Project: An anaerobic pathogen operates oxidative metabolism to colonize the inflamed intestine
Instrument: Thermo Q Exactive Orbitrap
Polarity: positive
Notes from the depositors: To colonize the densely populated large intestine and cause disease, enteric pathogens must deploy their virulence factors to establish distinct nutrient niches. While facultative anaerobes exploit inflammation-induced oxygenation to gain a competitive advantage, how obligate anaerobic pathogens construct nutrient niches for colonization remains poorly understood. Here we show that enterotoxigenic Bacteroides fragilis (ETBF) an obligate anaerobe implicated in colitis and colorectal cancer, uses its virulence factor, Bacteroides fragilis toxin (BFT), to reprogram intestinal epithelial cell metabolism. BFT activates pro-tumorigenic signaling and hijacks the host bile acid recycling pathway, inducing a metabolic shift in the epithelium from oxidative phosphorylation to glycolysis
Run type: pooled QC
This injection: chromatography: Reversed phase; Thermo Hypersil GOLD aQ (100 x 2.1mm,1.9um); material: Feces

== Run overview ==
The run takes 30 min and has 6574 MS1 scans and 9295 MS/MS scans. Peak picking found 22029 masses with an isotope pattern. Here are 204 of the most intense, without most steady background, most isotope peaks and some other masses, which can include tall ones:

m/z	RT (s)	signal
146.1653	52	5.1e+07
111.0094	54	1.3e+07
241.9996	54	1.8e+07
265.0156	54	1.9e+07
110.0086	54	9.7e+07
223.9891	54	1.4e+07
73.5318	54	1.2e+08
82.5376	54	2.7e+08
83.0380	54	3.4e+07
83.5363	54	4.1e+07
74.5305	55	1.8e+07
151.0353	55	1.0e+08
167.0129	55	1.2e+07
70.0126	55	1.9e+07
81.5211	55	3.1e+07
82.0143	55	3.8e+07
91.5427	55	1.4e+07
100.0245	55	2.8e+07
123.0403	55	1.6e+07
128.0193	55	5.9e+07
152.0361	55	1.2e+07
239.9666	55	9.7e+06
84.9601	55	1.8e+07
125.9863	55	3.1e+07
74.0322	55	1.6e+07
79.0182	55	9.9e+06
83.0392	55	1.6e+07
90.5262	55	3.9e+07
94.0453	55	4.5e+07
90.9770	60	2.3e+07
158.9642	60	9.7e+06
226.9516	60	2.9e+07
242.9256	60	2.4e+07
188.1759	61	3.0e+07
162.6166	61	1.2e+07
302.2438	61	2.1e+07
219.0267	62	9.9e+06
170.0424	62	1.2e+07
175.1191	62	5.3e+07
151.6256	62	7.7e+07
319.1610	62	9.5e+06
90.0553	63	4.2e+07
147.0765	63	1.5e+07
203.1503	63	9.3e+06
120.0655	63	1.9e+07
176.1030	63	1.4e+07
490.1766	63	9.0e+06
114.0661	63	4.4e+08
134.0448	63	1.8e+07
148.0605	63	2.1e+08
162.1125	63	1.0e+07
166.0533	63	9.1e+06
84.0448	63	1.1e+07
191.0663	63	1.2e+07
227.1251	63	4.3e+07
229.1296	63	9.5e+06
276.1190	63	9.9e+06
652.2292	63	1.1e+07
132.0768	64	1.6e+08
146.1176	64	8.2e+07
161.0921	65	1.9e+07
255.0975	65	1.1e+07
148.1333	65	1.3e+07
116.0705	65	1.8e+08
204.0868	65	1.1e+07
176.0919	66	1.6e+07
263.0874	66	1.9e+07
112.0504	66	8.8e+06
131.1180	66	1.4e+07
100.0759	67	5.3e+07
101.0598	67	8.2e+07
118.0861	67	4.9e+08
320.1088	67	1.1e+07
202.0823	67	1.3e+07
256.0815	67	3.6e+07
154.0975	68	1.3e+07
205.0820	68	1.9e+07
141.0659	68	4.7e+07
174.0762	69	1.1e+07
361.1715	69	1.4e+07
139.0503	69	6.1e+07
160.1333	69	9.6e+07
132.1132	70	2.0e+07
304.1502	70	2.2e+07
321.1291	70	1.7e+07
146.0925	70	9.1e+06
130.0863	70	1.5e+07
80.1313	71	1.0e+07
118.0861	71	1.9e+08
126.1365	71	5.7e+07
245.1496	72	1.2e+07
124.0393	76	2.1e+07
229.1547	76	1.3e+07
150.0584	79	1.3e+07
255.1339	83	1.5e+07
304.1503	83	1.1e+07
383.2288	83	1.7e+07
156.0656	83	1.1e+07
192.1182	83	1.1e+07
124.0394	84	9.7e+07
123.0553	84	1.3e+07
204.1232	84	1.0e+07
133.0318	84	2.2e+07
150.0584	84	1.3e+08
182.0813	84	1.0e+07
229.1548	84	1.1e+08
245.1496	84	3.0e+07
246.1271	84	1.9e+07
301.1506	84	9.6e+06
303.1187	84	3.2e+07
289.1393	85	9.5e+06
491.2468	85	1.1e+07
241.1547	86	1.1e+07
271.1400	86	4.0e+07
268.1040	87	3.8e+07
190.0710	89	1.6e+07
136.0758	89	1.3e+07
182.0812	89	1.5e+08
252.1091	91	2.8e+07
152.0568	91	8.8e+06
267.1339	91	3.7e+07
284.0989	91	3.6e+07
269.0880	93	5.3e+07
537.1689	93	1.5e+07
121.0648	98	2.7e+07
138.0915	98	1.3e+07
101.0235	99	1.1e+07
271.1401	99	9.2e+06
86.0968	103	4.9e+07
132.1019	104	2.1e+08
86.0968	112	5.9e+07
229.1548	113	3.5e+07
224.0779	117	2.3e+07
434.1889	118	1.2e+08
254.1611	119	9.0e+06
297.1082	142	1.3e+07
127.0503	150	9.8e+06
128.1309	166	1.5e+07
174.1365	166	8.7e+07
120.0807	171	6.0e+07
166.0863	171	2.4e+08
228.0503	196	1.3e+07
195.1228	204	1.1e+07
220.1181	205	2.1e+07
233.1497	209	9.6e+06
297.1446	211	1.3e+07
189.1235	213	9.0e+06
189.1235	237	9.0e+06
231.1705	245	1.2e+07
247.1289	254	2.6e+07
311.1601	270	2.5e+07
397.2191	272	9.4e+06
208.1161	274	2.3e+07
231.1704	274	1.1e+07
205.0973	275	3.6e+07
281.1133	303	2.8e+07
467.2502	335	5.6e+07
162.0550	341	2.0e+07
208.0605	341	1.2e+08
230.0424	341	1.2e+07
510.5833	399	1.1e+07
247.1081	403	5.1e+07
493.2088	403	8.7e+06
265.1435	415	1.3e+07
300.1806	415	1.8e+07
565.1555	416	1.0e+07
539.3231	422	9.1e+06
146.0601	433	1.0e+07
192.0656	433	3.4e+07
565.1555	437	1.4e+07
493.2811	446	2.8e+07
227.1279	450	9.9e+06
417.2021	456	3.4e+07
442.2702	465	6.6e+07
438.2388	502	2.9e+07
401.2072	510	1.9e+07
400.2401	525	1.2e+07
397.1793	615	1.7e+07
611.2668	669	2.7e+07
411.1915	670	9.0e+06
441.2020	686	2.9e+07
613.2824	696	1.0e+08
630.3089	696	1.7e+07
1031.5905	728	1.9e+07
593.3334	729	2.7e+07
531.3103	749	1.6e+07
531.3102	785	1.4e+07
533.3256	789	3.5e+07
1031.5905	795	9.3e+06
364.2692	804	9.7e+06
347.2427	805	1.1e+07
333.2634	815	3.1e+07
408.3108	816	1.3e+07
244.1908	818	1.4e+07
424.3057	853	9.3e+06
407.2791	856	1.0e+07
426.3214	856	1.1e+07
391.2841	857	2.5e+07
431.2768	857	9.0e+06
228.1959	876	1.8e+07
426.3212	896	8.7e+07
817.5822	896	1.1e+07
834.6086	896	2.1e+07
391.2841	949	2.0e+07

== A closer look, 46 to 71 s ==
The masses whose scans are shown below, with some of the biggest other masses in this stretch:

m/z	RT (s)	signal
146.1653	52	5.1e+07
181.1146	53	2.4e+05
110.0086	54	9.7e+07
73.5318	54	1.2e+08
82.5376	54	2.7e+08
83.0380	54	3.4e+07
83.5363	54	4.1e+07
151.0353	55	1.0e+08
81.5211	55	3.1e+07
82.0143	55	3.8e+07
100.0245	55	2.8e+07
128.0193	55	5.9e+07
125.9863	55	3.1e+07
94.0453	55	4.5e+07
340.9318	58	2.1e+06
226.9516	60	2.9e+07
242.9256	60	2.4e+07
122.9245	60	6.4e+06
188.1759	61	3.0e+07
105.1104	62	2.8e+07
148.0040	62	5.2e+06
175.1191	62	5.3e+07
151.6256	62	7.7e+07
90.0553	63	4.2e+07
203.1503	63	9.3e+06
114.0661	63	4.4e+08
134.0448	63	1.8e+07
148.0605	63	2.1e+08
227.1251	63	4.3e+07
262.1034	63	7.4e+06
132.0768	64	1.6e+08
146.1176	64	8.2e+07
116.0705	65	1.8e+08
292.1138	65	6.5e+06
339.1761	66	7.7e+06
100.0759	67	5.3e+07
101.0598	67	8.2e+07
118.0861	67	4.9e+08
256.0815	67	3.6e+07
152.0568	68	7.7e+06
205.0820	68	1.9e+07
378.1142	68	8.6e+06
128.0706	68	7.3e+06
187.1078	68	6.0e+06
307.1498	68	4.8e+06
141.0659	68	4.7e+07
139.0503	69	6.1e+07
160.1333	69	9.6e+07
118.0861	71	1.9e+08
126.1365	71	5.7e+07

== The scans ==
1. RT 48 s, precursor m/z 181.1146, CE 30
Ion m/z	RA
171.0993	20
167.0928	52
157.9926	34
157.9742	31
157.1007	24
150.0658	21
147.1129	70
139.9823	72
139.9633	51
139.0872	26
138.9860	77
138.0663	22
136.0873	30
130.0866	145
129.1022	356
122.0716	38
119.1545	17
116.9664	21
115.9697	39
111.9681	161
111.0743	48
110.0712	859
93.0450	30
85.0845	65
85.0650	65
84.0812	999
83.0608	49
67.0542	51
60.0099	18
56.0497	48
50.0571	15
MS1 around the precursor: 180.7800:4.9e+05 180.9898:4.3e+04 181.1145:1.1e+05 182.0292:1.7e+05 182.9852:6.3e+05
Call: Unknown. The spectrum may be mixed.

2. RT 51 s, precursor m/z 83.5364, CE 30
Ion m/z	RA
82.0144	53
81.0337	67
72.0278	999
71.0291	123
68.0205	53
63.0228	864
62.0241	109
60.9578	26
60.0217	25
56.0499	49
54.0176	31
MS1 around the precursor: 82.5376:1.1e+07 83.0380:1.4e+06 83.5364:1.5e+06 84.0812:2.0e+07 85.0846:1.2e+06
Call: No annotation. The spectrum may be mixed.

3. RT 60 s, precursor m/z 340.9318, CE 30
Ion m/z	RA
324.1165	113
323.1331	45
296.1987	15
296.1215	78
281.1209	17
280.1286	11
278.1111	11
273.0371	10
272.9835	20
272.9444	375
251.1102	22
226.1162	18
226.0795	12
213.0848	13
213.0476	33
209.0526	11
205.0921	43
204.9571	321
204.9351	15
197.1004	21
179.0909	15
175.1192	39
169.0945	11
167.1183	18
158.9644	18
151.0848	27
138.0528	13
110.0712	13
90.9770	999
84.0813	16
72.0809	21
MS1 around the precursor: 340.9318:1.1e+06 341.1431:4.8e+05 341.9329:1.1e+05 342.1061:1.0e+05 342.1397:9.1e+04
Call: Reads as inorganic or metal-containing ion.

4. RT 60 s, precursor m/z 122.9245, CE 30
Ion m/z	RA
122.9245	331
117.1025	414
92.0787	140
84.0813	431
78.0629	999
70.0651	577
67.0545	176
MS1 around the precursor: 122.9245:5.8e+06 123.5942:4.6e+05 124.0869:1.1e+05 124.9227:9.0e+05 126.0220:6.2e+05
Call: Unknown.

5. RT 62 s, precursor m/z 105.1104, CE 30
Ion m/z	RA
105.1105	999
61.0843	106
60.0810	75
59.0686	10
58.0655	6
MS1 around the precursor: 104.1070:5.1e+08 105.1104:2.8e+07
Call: Composition C5H14NO+; not identified further. What was isolated is the M+1 isotope of that ion.

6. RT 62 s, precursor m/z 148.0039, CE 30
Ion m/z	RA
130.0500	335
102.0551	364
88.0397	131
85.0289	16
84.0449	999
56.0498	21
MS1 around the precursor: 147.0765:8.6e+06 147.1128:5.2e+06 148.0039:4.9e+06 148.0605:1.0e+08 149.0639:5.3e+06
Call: Ion formula probably C2H7NNaO3S+. Some main peaks are unassigned, so the spectrum may be mixed. The spectrum may be mixed.

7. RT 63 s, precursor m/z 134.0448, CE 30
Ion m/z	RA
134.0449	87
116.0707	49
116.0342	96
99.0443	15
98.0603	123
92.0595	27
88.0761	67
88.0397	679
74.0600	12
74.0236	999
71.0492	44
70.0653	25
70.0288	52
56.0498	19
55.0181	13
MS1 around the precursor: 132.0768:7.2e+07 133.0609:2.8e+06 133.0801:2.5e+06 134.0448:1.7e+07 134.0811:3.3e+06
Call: [M+H]+, C4H7NO4, C(C(=O)O)C(N)C(=O)O, Aspartic acid [level 2].
Annotated peaks: 134.0449: precursor; 116.0342: C4H6NO3+; 88.0397: C3H6NO2+; 74.0236: C2H4NO2+; 70.0288: C3H4NO+

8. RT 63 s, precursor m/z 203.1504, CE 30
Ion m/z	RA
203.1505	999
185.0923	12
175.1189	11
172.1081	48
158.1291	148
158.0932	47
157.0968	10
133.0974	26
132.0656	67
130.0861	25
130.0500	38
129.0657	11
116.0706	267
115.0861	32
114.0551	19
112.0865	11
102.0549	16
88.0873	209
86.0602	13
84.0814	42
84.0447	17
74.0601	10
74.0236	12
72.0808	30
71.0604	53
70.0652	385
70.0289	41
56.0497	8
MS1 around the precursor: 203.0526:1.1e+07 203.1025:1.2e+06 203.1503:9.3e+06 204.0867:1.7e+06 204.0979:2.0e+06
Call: [M+H]+ of C8H18N4O2; best candidate, uncertain: Symmetric dimethylarginine, CN=C(NC)NCCCC(N)C(=O)O. The spectrum may be mixed.
Annotated peaks: 203.1505: precursor; 172.1081: C7H14N3O2+; 158.1291: C7H16N3O+; 158.0932: C6H12N3O2+; 133.0974: C5H13N2O2+; 130.0861: C6H12NO2+; 116.0706: C5H10NO2+; 115.0861: C5H11N2O+; 114.0551: C5H8NO2+; 102.0549: C4H8NO2+; 88.0873: C3H10N3+; 84.0814: C5H10N+; 84.0447: C4H6NO+; 72.0808: C4H10N+; 71.0604: C3H7N2+; 70.0652: C4H8N+; 70.0289: C3H4NO+
Ranked candidates for C8H18N4O2 [M+H]+: Symmetric dimethylarginine, CN=C(NC)NCCCC(N)C(=O)O: 52%; N,N-dimethylarginine, [H]N=C(NCCCC(N)C(=O)O)N(C)C: 12%; none of these: 36%

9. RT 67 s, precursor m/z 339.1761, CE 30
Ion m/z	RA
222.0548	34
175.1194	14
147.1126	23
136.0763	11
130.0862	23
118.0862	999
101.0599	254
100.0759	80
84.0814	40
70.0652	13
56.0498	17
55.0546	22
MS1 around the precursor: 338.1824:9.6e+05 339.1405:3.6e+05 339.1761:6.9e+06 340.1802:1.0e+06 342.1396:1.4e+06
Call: Precursor ion composition C13H27N2O8+; no structure assigned.
Annotated peaks: 118.0862: C5H12NO2+; 101.0599: C5H9O2+; 100.0759: C5H10NO+

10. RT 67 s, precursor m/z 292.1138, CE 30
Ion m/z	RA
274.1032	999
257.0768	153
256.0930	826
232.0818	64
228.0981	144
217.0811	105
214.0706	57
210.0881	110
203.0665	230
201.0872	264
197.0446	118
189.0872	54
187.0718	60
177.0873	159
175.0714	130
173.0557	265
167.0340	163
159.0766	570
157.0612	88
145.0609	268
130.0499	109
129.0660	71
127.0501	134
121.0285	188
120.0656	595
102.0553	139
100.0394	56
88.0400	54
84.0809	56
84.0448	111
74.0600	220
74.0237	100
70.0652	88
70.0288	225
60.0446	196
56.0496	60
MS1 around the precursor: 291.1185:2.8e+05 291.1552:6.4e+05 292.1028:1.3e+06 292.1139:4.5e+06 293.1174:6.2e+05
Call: C10H18N3O7+; most likely C10H17N3O7 as [M+H]+. No structure assigned.
Annotated peaks: 274.1032: C10H16N3O6+; 257.0768: C10H13N2O6+; 256.0930: C10H14N3O5+; 232.0818: C9H14NO6+; 228.0981: C9H14N3O4+; 214.0706: C9H12NO5+; 210.0881: C9H12N3O3+; 203.0665: C7H11N2O5+; 201.0872: C8H13N2O4+; 197.0446: C9H9O5+; 189.0872: C7H13N2O4+; 187.0718: C7H11N2O4+; 177.0873: C6H13N2O4+; 175.0714: C6H11N2O4+; 173.0557: C6H9N2O4+; 167.0340: C8H7O4+; 159.0766: C6H11N2O3+; 157.0612: C6H9N2O3+; 145.0609: C5H9N2O3+; 130.0499: C5H8NO3+; 129.0660: C5H9N2O2+; 127.0501: C5H7N2O2+; 121.0285: C7H5O2+; 120.0656: C4H10NO3+; 102.0553: C4H8NO2+; 100.0394: C4H6NO2+; 88.0400: C3H6NO2+; 84.0809: C5H10N+; 84.0448: C4H6NO+; 74.0600: C3H8NO+; 74.0237: C2H4NO2+; 70.0652: C4H8N+; 70.0288: C3H4NO+; 60.0446: C2H6NO+; 56.0496: C3H6N+
Ranked candidates for C10H17N3O7 [M+H]+: Asp-Gly-Thr, CC(O)C(NC(=O)CNC(=O)C(N)CC(=O)O)C(=O)O: 11%; none of these: 89%

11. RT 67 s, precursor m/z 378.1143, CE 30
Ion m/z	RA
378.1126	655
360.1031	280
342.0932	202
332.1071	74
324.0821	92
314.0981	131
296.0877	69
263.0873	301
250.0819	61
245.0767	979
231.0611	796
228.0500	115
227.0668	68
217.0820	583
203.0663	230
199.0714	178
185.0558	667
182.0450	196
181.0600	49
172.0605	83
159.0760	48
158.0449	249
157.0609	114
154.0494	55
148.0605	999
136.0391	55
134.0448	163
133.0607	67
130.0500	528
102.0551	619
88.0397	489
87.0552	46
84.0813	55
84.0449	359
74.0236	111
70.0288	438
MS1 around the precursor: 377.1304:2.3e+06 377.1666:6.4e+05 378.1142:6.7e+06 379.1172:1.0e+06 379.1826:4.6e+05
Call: C13H20N3O10+; most likely C13H19N3O10 as [M+H]+. No structure assigned.
Annotated peaks: 378.1126: precursor; 360.1031: C13H18N3O9+; 342.0932: C13H16N3O8+; 324.0821: C13H14N3O7+; 314.0981: C12H16N3O7+; 296.0877: C12H14N3O6+; 263.0873: C9H15N2O7+; 250.0819: C11H12N3O4+; 245.0767: C9H13N2O6+; 231.0611: C8H11N2O6+; 228.0500: C9H10NO6+; 227.0668: C9H11N2O5+; 217.0820: C8H13N2O5+; 203.0663: C7H11N2O5+; 199.0714: C8H11N2O4+; 185.0558: C7H9N2O4+; 182.0450: C8H8NO4+; 181.0600: C8H9N2O3+; 172.0605: C7H10NO4+; 159.0760: C6H11N2O3+; 158.0449: C6H8NO4+; 157.0609: C6H9N2O3+; 154.0494: C7H8NO3+; 148.0605: C5H10NO4+; 136.0391: C7H6NO2+; 134.0448: C4H8NO4+; 133.0607: C4H9N2O3+; 130.0500: C5H8NO3+; 102.0551: C4H8NO2+; 88.0397: C3H6NO2+; 87.0552: C3H7N2O+; 84.0813: C5H10N+; 84.0449: C4H6NO+; 74.0236: C2H4NO2+; 70.0288: C3H4NO+

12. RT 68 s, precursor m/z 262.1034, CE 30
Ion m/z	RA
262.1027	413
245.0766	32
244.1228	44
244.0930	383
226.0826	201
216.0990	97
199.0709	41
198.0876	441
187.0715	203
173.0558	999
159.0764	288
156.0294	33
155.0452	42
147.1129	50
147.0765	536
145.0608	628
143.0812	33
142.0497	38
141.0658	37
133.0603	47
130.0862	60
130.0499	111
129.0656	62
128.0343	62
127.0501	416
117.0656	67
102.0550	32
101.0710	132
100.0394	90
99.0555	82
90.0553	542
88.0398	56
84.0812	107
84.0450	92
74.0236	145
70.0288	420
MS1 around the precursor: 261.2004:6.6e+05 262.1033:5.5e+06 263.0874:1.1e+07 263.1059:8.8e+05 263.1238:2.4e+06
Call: C9H16N3O6+; most likely C9H15N3O6 as [M+H]+. No structure assigned.
Annotated peaks: 262.1027: precursor; 244.0930: C9H14N3O5+; 226.0826: C9H12N3O4+; 216.0990: C8H14N3O4+; 199.0709: C8H11N2O4+; 198.0876: C8H12N3O3+; 187.0715: C7H11N2O4+; 173.0558: C6H9N2O4+; 159.0764: C6H11N2O3+; 155.0452: C6H7N2O3+; 147.1129: C6H15N2O2+; 147.0765: C5H11N2O3+; 145.0608: C5H9N2O3+; 133.0603: C4H9N2O3+; 130.0862: C6H12NO2+; 130.0499: C5H8NO3+; 129.0656: C5H9N2O2+; 128.0343: C5H6NO3+; 127.0501: C5H7N2O2+; 117.0656: C4H9N2O2+; 101.0710: C4H9N2O+; 100.0394: C4H6NO2+; 99.0555: C4H7N2O+; 90.0553: C3H8NO2+; 88.0398: C3H6NO2+; 84.0812: C5H10N+; 84.0450: C4H6NO+; 74.0236: C2H4NO2+; 70.0288: C3H4NO+
Ranked candidates for C9H15N3O6 [M+H]+: CC(NC(=O)CNC(=O)CC(N)C(=O)O)C(=O)O (in silico): 7%; Asp-Gly-Ala, CC(NC(=O)CNC(=O)C(N)CC(=O)O)C(=O)O: 5%; none of these: 88%

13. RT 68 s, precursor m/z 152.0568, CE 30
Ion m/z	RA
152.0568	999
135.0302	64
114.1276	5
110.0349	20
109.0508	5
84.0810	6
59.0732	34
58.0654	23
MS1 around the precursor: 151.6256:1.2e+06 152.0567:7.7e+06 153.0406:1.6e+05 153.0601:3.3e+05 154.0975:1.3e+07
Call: Ion formula probably C5H6N5O+.
Annotated peaks: 152.0568: precursor; 135.0302: C5H3N4O+; 110.0349: C4H4N3O+; 109.0508: C4H5N4+

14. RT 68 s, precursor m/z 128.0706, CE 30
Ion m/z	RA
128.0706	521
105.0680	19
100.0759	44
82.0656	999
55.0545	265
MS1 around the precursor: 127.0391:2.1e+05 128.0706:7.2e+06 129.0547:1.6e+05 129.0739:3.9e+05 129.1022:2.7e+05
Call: Composition C6H10NO2+; not identified further.
Annotated peaks: 128.0706: precursor; 100.0759: C5H10NO+; 82.0656: C5H8N+; 55.0545: C4H7+
Ranked candidates: O=C(O)C1=NCCCC1 as [M+H]+: 16%; Isoguvacine, O=C(O)C1=CCNCC1 as [M+H]+: 7%; O=C(O)C1CCC(O)CN1 as [M+H-H2O]+: 4%; 4-Methylene-proline, C=C1CNC(C(=O)O)C1 as [M+H]+: 4%; none of these: 69%

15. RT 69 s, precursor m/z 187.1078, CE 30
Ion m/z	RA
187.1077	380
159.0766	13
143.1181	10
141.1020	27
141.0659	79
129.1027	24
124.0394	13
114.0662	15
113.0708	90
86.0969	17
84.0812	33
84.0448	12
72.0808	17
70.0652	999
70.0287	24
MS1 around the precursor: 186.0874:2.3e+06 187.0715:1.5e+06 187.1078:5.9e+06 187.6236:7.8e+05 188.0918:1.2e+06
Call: Composition C8H15N2O3+; not identified further.
Annotated peaks: 187.1077: precursor; 141.0659: C6H9N2O2+; 113.0708: C5H9N2O+; 70.0652: C4H8N+

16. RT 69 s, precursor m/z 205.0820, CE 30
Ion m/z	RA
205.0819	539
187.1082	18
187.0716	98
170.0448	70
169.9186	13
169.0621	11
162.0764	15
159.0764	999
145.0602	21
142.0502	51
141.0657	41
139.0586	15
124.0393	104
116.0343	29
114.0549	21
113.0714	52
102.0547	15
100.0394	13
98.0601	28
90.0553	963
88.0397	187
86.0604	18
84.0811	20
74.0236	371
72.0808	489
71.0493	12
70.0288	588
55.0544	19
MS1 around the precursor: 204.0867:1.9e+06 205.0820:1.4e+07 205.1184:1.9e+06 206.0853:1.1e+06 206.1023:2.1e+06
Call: Composition C7H13N2O5+; not identified further.
Annotated peaks: 205.0819: precursor; 187.0716: C7H11N2O4+; 170.0448: C7H8NO4+; 159.0764: C6H11N2O3+; 142.0502: C6H8NO3+; 141.0657: C6H9N2O2+; 124.0393: C6H6NO2+; 113.0714: C5H9N2O+; 90.0553: C3H8NO2+; 88.0397: C3H6NO2+; 74.0236: C2H4NO2+; 72.0808: C4H10N+; 70.0288: C3H4NO+

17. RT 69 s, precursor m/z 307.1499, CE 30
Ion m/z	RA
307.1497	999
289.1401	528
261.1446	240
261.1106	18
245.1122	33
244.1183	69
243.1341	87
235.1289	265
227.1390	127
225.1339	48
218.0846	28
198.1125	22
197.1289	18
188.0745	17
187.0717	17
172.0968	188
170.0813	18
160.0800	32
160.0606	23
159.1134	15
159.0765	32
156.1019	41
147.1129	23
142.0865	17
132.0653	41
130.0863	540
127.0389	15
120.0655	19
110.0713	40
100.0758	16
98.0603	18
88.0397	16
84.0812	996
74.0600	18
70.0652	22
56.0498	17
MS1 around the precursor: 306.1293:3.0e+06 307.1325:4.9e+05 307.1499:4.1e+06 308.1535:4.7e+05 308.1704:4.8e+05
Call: C12H23N2O7+; most likely C12H22N2O7 as [M+H]+. No structure assigned.
Annotated peaks: 307.1497: precursor; 289.1401: C12H21N2O6+; 261.1446: C11H21N2O5+; 244.1183: C11H18NO5+; 243.1341: C11H19N2O4+; 235.1289: C9H19N2O5+; 227.1390: C11H19N2O3+; 225.1339: C9H21O6+; 172.0968: C8H14NO3+; 156.1019: C8H14NO2+; 132.0653: C5H10NO3+; 130.0863: C6H12NO2+; 84.0812: C5H10N+

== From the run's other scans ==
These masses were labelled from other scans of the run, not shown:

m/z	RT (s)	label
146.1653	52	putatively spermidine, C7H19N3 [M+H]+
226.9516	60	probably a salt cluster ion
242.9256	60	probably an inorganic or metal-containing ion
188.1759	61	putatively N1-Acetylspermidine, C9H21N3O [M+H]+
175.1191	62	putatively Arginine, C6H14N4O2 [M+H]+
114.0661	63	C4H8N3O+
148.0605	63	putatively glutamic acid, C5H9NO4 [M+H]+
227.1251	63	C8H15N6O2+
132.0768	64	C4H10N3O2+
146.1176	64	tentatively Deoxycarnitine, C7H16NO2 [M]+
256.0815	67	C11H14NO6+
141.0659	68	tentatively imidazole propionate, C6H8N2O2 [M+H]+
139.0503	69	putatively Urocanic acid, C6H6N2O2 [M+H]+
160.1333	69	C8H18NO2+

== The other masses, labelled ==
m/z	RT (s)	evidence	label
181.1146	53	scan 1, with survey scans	probably an isotope peak of 180.7800
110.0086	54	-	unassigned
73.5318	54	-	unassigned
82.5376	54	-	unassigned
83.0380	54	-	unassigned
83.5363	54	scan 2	unassigned
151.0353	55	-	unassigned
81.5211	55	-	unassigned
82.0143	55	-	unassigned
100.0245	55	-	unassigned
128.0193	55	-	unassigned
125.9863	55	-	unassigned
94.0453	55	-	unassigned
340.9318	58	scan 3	probably an inorganic or metal-containing ion
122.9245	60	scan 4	unassigned
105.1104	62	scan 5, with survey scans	probably an isotope peak of 104.1070
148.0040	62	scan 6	tentatively C2H7NNaO3S+ (the spectrum may be mixed)
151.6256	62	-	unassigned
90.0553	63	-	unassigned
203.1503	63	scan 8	tentatively Symmetric dimethylarginine, C8H18N4O2 [M+H]+ (the spectrum may be mixed)
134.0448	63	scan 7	putatively Aspartic acid, C4H7NO4 [M+H]+
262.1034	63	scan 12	probably C9H15N3O6 [M+H]+
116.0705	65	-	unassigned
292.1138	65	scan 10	probably C10H17N3O7 [M+H]+
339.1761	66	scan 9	C13H27N2O8+
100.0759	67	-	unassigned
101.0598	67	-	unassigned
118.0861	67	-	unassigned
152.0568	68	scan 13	tentatively C5H6N5O+
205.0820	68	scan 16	C7H13N2O5+
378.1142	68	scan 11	probably C13H19N3O10 [M+H]+
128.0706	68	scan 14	C6H10NO2+
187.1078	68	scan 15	C8H15N2O3+
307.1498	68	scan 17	probably C12H22N2O7 [M+H]+
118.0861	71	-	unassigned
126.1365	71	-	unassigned